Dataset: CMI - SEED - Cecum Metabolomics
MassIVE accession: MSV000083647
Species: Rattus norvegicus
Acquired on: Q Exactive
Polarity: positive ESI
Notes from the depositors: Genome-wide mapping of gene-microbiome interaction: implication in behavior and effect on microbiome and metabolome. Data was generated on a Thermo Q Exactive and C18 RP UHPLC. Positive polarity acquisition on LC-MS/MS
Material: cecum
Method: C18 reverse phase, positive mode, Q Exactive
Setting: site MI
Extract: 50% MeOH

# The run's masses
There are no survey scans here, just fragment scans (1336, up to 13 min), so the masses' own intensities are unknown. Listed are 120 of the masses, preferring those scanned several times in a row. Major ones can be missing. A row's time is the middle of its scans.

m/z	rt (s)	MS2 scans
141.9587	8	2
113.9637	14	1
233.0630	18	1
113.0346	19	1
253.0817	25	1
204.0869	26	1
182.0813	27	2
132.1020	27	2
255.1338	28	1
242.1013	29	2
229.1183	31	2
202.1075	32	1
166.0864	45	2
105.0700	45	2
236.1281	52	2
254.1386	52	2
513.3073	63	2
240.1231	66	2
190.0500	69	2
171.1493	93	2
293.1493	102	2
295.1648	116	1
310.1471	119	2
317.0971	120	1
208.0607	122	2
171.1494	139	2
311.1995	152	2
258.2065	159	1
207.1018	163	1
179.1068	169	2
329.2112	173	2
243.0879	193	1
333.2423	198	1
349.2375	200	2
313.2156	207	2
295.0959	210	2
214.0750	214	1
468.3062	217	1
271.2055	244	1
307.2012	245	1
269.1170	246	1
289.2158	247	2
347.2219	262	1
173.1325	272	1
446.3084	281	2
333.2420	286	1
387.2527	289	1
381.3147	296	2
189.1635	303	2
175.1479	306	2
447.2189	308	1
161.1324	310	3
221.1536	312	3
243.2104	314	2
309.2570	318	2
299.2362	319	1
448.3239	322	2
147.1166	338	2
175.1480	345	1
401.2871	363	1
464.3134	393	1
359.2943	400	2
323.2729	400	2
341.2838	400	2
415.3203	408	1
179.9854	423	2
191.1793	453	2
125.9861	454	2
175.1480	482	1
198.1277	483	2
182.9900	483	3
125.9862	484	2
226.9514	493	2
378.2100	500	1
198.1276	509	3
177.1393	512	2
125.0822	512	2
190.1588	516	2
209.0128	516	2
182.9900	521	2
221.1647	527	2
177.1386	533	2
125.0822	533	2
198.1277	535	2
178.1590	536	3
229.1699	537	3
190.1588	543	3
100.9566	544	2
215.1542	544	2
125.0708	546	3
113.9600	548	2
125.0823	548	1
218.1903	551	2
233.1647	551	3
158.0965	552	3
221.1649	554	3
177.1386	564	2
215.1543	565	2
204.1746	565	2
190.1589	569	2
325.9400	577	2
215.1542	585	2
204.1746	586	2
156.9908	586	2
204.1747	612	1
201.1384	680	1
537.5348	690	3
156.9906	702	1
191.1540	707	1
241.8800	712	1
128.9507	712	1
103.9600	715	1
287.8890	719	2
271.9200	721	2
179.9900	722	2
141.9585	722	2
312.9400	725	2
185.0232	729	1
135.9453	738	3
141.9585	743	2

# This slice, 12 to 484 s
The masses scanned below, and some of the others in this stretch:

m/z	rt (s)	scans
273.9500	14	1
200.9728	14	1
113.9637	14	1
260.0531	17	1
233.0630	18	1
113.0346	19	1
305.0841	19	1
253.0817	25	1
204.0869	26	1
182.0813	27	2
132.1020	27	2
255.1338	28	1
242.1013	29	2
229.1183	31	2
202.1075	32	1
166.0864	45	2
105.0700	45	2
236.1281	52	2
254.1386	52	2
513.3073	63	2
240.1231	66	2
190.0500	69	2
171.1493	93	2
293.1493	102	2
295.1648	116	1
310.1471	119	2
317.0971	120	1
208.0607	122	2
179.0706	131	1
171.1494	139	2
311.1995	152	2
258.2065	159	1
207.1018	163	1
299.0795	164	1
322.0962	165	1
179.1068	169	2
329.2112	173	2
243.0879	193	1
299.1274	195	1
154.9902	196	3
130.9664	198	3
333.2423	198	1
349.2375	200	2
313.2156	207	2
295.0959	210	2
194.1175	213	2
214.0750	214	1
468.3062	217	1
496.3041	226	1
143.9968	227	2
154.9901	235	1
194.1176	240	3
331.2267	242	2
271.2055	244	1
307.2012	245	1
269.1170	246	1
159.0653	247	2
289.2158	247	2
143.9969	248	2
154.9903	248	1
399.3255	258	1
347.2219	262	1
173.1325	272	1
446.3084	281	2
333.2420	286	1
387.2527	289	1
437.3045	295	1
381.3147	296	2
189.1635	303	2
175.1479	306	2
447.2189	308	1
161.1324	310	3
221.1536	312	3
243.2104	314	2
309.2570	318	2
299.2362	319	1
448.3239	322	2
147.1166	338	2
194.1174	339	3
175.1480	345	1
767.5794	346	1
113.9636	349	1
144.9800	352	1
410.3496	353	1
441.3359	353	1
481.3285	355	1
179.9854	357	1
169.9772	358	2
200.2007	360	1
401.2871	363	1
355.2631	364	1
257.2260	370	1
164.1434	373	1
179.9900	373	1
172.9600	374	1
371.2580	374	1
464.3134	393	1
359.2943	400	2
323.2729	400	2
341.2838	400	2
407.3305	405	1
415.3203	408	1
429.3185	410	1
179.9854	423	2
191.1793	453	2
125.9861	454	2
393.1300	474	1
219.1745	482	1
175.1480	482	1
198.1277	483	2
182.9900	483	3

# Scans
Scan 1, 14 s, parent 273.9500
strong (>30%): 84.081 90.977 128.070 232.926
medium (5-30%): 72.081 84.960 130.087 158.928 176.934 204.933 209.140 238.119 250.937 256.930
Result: Small ions: 72.081 C4H10N+. No confident formula. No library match.

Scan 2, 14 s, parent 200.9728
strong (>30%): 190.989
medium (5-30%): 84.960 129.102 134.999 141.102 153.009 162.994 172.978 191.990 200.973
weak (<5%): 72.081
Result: Reads as calcium adduct ion (CaC8H3NO3+).

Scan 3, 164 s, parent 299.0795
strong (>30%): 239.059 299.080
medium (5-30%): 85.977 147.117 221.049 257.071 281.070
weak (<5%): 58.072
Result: Reads as metal adduct ion.

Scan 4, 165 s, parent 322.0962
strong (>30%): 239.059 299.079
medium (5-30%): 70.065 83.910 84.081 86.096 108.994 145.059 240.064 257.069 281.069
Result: Small ions: 86.096 C5H12N+, 84.081 C5H10N+, 70.065 C4H8N+. No confident formula. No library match.

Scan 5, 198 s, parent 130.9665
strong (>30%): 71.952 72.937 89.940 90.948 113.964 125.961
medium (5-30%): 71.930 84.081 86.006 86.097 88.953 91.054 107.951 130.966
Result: Reads as inorganic or metal-containing ion.

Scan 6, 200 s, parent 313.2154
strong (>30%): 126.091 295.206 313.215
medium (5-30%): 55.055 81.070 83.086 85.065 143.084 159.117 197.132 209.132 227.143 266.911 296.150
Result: Ion C21H29O2+, likely [M+H]+ of C21H28O2; structure open.
Peak formulas, by exact mass:
  55.055 C4H7+
  81.070 C6H9+
  83.086 C6H11+
  85.065 C5H9O+
  159.117 C12H15+
  197.132 C15H17+
  209.132 C16H17+
  227.143 C16H19O+ (loss of C5H10O)
  295.206 C21H27O+ (loss of H2O)
  313.215 precursor
Possible structures for C21H28O2 [M+H]+ (probability):
  dydrogesterone, CC(=O)C1CCC2C3C=CC4=CC(=O)CCC4(C)C3CCC12C: 0.33
  not listed: 0.67

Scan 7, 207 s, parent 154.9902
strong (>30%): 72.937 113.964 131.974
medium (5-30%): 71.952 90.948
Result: Reads as inorganic or metal-containing ion.

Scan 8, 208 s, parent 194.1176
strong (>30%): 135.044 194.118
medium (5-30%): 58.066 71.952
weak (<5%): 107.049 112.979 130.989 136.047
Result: Ion C11H16NO2+, likely [M]+ of C11H16NO2; structure open.
Peak formulas, by exact mass:
  58.066 C3H8N+
  107.049 C7H7O+ (loss of C4H9NO)
  135.044 C8H7O2+ (loss of C3H9N)
  194.118 precursor
Possible structures for C11H16NO2 [M]+ (probability):
  (4-carboxyphenyl)methyl-trimethylazanium, C[N+](C)(C)Cc1ccc(C(=O)O)cc1: 0.48
  (3-carboxyphenyl)methyl-trimethylazanium, C[N+](C)(C)Cc1cccc(C(=O)O)c1: 0.03
  not listed: 0.49

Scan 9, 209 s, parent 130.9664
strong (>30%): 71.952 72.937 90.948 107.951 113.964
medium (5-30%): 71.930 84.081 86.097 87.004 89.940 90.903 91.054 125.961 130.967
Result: Reads as inorganic or metal-containing ion.

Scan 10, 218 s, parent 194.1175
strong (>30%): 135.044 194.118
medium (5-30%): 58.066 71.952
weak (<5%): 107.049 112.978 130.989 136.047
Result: Ion C11H16NO2+, likely [M]+ of C11H16NO2; structure open.
Peak formulas, by exact mass:
  58.066 C3H8N+
  107.049 C7H7O+ (loss of C4H9NO)
  135.044 C8H7O2+ (loss of C3H9N)
  194.118 precursor
Possible structures for C11H16NO2 [M]+ (probability):
  (4-carboxyphenyl)methyl-trimethylazanium, C[N+](C)(C)Cc1ccc(C(=O)O)cc1: 0.48
  (3-carboxyphenyl)methyl-trimethylazanium, C[N+](C)(C)Cc1cccc(C(=O)O)c1: 0.03
  not listed: 0.49

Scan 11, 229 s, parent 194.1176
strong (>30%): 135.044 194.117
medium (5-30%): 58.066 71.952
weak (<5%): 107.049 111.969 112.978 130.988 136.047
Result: Ion C11H16NO2+, likely [M]+ of C11H16NO2; structure open.
Peak formulas, by exact mass:
  58.066 C3H8N+
  107.049 C7H7O+ (loss of C4H9NO)
  135.044 C8H7O2+ (loss of C3H9N)
  194.117 precursor
Possible structures for C11H16NO2 [M]+ (probability):
  (4-carboxyphenyl)methyl-trimethylazanium, C[N+](C)(C)Cc1ccc(C(=O)O)cc1: 0.48
  (3-carboxyphenyl)methyl-trimethylazanium, C[N+](C)(C)Cc1cccc(C(=O)O)c1: 0.03
  not listed: 0.49

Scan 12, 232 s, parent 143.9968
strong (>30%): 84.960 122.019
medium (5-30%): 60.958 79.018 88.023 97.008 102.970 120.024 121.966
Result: Reads as inorganic or metal-containing ion. This scan alone may not settle the call.

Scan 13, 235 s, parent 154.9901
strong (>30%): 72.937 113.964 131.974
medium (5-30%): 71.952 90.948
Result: Reads as inorganic or metal-containing ion.

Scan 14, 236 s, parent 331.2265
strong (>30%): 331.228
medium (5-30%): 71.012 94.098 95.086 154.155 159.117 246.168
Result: Ion C21H31O3+, likely [M+H]+ of C21H30O3; structure open.
Peak formulas, by exact mass:
  71.012 C3H3O2+
  95.086 C7H11+
  159.117 C12H15+
  331.228 precursor

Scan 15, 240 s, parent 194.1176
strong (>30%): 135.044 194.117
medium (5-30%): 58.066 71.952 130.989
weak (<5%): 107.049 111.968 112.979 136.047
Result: Ion C11H16NO2+, likely [M]+ of C11H16NO2; structure open.
Peak formulas, by exact mass:
  58.066 C3H8N+
  107.049 C7H7O+ (loss of C4H9NO)
  135.044 C8H7O2+ (loss of C3H9N)
  194.117 precursor
Possible structures for C11H16NO2 [M]+ (probability):
  (4-carboxyphenyl)methyl-trimethylazanium, C[N+](C)(C)Cc1ccc(C(=O)O)cc1: 0.48
  (3-carboxyphenyl)methyl-trimethylazanium, C[N+](C)(C)Cc1cccc(C(=O)O)c1: 0.03
  not listed: 0.49

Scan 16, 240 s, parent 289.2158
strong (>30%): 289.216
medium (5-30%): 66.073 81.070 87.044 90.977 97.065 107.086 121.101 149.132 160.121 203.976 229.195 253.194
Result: Ion C19H29O2+, likely [M+H]+ of C19H28O2; structure open.
Peak formulas, by exact mass:
  81.070 C6H9+
  87.044 C4H7O2+
  97.065 C6H9O+
  107.086 C8H11+
  121.101 C9H13+
  149.132 C11H17+
  229.195 C17H25+ (loss of C2H4O2)
  289.216 precursor
Possible structures for C19H28O2 [M+H]+ (probability):
  Benorterone, CC12CCC(=O)C=C1CC1C2CCC2(C)C1CCC2(C)O: 0.22
  CC12CCCC1C1CCC3C(=O)CCC(=O)C3(C)C1CC2: 0.09
  CC1CC2=CC(=O)CCC2(C)C2CCC3(C)OCCC3C12: 0.09
  Testosterone, CC12CCC(=O)C=C1CCC1C2CCC2(C)C(O)CCC12: 0.06
  CC(=O)C1(C)CCC2C(CCC3=CC(=O)CCC32C)C1C: 0.03
  not listed: 0.51

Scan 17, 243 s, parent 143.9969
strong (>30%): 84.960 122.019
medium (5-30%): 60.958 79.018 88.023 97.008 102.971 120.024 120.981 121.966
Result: Reads as inorganic or metal-containing ion. This scan alone may not settle the call.

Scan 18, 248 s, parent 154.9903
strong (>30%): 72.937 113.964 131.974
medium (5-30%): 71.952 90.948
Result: Reads as inorganic or metal-containing ion.

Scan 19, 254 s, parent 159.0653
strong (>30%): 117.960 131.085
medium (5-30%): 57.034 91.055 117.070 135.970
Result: Ion formula probably C7H11O4+. This scan alone may not settle the call.

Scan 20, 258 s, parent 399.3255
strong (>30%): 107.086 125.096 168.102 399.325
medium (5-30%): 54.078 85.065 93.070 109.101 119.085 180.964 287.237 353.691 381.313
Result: Ion formula probably C27H43O2+.
Peak formulas, by exact mass:
  85.065 C5H9O+
  93.070 C7H9+
  107.086 C8H11+
  109.101 C8H13+
  119.085 C9H11+
  125.096 C8H13O+
  287.237 C20H31O+
  399.325 precursor
Possible structures for C27H42O2 [M+H]+ (probability):
  24-keto-25dehydrocholesterol, C=C(C)C(=O)CCC(C)C1CCC2C3CC=C4CC(O)CCC4(C)C3CCC12C: 0.06
  C=C(C)C(=O)CCC(C)C1CCC2C3CC(=O)C4CCCCC4(C)C3CCC12C: 0.05
  CC(CCC(=O)C1CC1)C1CCC2C3CC=C4CC(O)CCC4(C)C3CCC12C: 0.03
  C=C(C)C(=O)CCC(C)C1CCC2C3C(=O)CC4CCCCC4(C)C3CCC12C: 0.03
  not listed: 0.83

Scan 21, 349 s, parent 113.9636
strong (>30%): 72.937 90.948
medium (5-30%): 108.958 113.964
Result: Reads as iron adduct ion (FeC2H4NO+).

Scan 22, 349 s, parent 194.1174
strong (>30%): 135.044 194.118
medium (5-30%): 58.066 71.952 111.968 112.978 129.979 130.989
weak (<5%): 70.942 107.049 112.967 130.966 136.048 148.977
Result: Ion C11H16NO2+, likely [M]+ of C11H16NO2; structure open.
Peak formulas, by exact mass:
  58.066 C3H8N+
  107.049 C7H7O+ (loss of C4H9NO)
  135.044 C8H7O2+ (loss of C3H9N)
  194.118 precursor
Possible structures for C11H16NO2 [M]+ (probability):
  (4-carboxyphenyl)methyl-trimethylazanium, C[N+](C)(C)Cc1ccc(C(=O)O)cc1: 0.48
  (3-carboxyphenyl)methyl-trimethylazanium, C[N+](C)(C)Cc1cccc(C(=O)O)c1: 0.03
  not listed: 0.49

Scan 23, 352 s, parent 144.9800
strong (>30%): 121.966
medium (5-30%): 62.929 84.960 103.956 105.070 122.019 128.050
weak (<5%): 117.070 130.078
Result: Reads as inorganic or metal-containing ion.

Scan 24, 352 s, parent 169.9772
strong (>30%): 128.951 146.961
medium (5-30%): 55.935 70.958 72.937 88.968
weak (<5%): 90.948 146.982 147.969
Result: Reads as inorganic or metal-containing ion.

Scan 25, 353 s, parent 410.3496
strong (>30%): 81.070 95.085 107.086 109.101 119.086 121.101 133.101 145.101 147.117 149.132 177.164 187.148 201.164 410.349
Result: Composition C29H45O+; not identified further. What was isolated is the M+1 isotope of that ion.

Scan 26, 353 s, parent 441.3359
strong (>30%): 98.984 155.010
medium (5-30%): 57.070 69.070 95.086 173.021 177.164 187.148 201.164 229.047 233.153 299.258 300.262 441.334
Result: Ion formula probably C29H45O3+. Some main peaks are unassigned, so the spectrum may be mixed.

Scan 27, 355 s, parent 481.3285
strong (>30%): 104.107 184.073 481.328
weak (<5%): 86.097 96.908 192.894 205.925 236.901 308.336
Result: Small ions: 104.107 C5H14NO+, 86.097 C5H12N+. Possible markers: 104.107 (choline). No confident formula. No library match.

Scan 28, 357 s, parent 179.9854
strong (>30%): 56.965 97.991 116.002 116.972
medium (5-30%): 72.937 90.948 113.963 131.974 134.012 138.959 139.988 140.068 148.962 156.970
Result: Reads as inorganic or metal-containing ion.

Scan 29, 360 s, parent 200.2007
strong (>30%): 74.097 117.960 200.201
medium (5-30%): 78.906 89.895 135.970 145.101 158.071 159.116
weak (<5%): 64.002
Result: Ion C12H26NO+, likely [M+H]+ of C12H25NO; structure open.

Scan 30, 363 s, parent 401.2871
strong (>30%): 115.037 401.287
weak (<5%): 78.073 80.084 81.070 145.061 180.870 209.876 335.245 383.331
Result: Ion C20H42NaO6+, likely [M+Na]+ of C20H42O6; structure open. This scan alone may not settle the call.
Peak formulas, by exact mass:
  81.070 C6H9+
  115.037 C3H8NaO3+
  401.287 precursor

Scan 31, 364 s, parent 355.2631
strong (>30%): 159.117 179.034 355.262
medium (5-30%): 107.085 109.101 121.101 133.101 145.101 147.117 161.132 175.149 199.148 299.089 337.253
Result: Composition C24H35O2+; not identified further. Class: Steroids and steroid derivatives.
Peak formulas, by exact mass:
  107.085 C8H11+
  109.101 C8H13+
  121.101 C9H13+
  133.101 C10H13+
  145.101 C11H13+
  147.117 C11H15+
  159.117 C12H15+
  161.132 C12H17+
  175.149 C13H19+
  199.148 C15H19+
  337.253 C24H33O+ (loss of H2O)
  355.262 precursor

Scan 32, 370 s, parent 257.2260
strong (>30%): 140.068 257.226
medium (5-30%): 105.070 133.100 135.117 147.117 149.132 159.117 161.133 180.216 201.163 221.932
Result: Composition C19H29+; not identified further.
Peak formulas, by exact mass:
  105.070 C8H9+
  133.100 C10H13+
  135.117 C10H15+
  147.117 C11H15+
  149.132 C11H17+
  159.117 C12H15+ (loss of C7H14)
  161.133 C12H17+ (loss of C7H12)
  201.163 C15H21+ (loss of C4H8)
  257.226 precursor

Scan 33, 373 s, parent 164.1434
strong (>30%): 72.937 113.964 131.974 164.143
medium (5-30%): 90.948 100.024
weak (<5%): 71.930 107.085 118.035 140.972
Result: Reads as inorganic or metal-containing ion. This scan alone may not settle the call.

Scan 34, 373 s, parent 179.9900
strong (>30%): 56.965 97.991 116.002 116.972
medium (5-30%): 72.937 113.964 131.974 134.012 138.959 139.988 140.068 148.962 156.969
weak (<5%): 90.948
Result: Reads as inorganic or metal-containing ion.

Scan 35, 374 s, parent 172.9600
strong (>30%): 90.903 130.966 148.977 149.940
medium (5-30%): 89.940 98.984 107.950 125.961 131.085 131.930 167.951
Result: Reads as inorganic or metal-containing ion.

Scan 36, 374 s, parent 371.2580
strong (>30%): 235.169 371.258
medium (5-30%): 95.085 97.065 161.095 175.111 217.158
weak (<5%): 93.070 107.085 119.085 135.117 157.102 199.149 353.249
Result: Likely 3-oxochola-4,6-dien-24-oate, CC(CCC(=O)O)C1CCC2C3C=CC4=CC(=O)CCC4(C)C3CCC12C (C24H34O3, [M+H]+). Class: Steroids and steroid derivatives.
Peak formulas, by exact mass:
  93.070 C7H9+
  95.085 C7H11+
  97.065 C6H9O+
  107.085 C8H11+
  119.085 C9H11+
  135.117 C10H15+
  157.102 C12H13+
  161.095 C11H13O+
  175.111 C12H15O+
  199.149 C15H19+
  217.158 C15H21O+
  235.169 C15H23O2+
  353.249 C24H33O2+ (loss of H2O)
  371.258 precursor
Possible structures for C24H34O3 [M+H]+ (probability):
  3-oxochola-4,6-dien-24-oate, CC(CCC(=O)O)C1CCC2C3C=CC4=CC(=O)CCC4(C)C3CCC12C: 0.81
  not listed: 0.19

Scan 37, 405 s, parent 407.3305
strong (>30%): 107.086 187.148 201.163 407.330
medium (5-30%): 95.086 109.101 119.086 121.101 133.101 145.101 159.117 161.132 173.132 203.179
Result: Composition C29H43O+; not identified further.
Peak formulas, by exact mass:
  95.086 C7H11+
  107.086 C8H11+
  109.101 C8H13+
  119.086 C9H11+
  121.101 C9H13+
  133.101 C10H13+
  145.101 C11H13+
  159.117 C12H15+
  161.132 C12H17+
  173.132 C13H17+
  187.148 C14H19+
  203.179 C15H23+
  407.330 precursor

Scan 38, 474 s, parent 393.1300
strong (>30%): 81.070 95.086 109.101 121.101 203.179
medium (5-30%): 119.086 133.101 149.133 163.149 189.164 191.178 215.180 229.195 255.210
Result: Small ions: 163.149 C12H19+, 149.133 C11H17+, 133.101 C10H13+, 121.101 C9H13+, 119.086 C9H11+, 109.101 C8H13+, 95.086 C7H11+, 81.070 C6H9+. Ranked ion formulas (unconfirmed): C18H26KO7+, score 0.22. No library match.

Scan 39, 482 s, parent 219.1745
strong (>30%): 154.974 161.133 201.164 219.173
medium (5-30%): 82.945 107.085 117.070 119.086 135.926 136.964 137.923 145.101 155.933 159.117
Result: Mass differences fit H2O to 201.164. Small ions: 161.133 C12H17+, 159.117 C12H15+, 145.101 C11H13+, 119.086 C9H11+, 117.070 C9H9+, 107.085 C8H11+. No confident formula. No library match.

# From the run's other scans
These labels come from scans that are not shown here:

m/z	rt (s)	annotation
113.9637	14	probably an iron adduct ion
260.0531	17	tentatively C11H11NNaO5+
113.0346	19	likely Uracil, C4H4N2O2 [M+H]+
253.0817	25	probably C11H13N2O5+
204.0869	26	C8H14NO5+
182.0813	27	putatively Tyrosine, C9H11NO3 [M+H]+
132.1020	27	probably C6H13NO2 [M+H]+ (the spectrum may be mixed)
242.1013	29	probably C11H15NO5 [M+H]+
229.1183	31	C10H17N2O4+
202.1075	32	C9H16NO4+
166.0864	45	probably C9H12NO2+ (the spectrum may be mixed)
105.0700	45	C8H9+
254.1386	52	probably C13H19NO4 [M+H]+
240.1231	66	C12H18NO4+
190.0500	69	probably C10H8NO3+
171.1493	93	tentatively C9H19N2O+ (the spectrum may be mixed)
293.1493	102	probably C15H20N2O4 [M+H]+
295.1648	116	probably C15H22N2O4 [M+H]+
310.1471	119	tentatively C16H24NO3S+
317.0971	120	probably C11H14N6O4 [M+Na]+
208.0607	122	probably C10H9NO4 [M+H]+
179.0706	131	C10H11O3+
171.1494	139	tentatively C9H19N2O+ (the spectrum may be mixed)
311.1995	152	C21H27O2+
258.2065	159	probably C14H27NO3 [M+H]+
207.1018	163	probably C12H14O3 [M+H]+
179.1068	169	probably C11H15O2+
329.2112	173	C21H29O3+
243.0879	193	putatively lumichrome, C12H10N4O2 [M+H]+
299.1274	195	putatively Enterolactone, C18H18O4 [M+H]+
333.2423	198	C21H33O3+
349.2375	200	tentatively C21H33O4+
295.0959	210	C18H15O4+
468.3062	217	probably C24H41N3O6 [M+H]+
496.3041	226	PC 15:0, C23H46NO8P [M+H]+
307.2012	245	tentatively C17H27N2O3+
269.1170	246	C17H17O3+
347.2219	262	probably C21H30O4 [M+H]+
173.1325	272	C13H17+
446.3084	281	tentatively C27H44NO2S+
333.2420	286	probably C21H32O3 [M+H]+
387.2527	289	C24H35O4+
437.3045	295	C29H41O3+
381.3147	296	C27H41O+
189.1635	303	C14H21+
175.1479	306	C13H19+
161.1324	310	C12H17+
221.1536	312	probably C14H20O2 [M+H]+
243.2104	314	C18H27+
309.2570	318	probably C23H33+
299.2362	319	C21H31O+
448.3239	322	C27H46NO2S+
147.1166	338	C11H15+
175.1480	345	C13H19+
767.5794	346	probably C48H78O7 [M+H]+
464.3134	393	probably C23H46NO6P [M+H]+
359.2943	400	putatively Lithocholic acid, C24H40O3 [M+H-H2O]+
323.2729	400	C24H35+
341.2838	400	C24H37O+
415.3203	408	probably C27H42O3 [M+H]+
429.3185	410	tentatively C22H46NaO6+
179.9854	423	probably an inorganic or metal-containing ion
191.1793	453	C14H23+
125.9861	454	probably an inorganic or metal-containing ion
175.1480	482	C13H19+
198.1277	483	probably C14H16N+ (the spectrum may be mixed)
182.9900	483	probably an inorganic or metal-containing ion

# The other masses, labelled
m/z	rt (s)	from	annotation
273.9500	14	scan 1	no label
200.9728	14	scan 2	probably a calcium adduct ion
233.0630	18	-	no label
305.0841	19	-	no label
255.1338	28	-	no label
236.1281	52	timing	probably [M+H-H2O]+ of the molecule that gives 254.1386 (C13H19NO4)
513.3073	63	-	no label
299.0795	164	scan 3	probably a metal adduct ion
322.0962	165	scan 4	no label
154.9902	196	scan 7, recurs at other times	probably an inorganic or metal-containing ion (perhaps background, or a peak's tail)
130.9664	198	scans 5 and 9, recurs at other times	probably an inorganic or metal-containing ion (perhaps background, or a peak's tail)
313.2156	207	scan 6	probably C21H28O2 [M+H]+
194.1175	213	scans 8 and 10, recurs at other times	probably C11H16NO2 [M]+ (perhaps background, or a peak's tail)
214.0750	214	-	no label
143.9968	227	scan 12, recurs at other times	probably an inorganic or metal-containing ion (perhaps background, or a peak's tail)
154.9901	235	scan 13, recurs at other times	probably an inorganic or metal-containing ion (perhaps background, or a peak's tail)
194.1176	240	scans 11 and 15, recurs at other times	probably C11H16NO2 [M]+ (perhaps background, or a peak's tail)
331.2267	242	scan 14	probably C21H30O3 [M+H]+
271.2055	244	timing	probably [M+H-H2O]+ of the molecule that gives 289.2158 (C19H28O2)
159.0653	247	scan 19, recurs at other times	tentatively C7H11O4+ (perhaps background, or a peak's tail)
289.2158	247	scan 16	probably C19H28O2 [M+H]+
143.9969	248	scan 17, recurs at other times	probably an inorganic or metal-containing ion (perhaps background, or a peak's tail)
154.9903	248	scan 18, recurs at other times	probably an inorganic or metal-containing ion (perhaps background, or a peak's tail)
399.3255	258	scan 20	tentatively C27H43O2+
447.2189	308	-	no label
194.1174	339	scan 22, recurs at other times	probably C11H16NO2 [M]+ (perhaps background, or a peak's tail)
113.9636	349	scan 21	probably an iron adduct ion
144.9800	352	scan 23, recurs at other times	probably an inorganic or metal-containing ion (perhaps background, or a peak's tail)
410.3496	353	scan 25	perhaps an isotope peak of C29H45O+
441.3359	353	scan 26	tentatively C29H45O3+ (the spectrum may be mixed)
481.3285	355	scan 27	no label
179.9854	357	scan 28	probably an inorganic or metal-containing ion
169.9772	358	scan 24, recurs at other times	probably an inorganic or metal-containing ion (perhaps background, or a peak's tail)
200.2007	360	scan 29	probably C12H25NO [M+H]+
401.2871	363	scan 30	probably C20H42O6 [M+Na]+
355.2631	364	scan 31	C24H35O2+
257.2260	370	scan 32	C19H29+
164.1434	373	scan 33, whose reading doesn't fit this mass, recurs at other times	no label (perhaps background, or a peak's tail)
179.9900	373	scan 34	probably an inorganic or metal-containing ion
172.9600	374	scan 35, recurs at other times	probably an inorganic or metal-containing ion (perhaps background, or a peak's tail)
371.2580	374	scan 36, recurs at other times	likely 3-oxochola-4,6-dien-24-oate, C24H34O3 [M+H]+ (perhaps background, or a peak's tail)
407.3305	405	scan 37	C29H43O+
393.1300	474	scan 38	no label
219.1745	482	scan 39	no label

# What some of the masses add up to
- At 52 s, 2 masses probably come from one molecule, C13H19NO4: 254.1386 [M+H]+ and 236.1281 [M+H-H2O]+.
- At 247 s, 2 masses probably come from one molecule, C19H28O2: 289.2158 [M+H]+ and 271.2055 [M+H-H2O]+.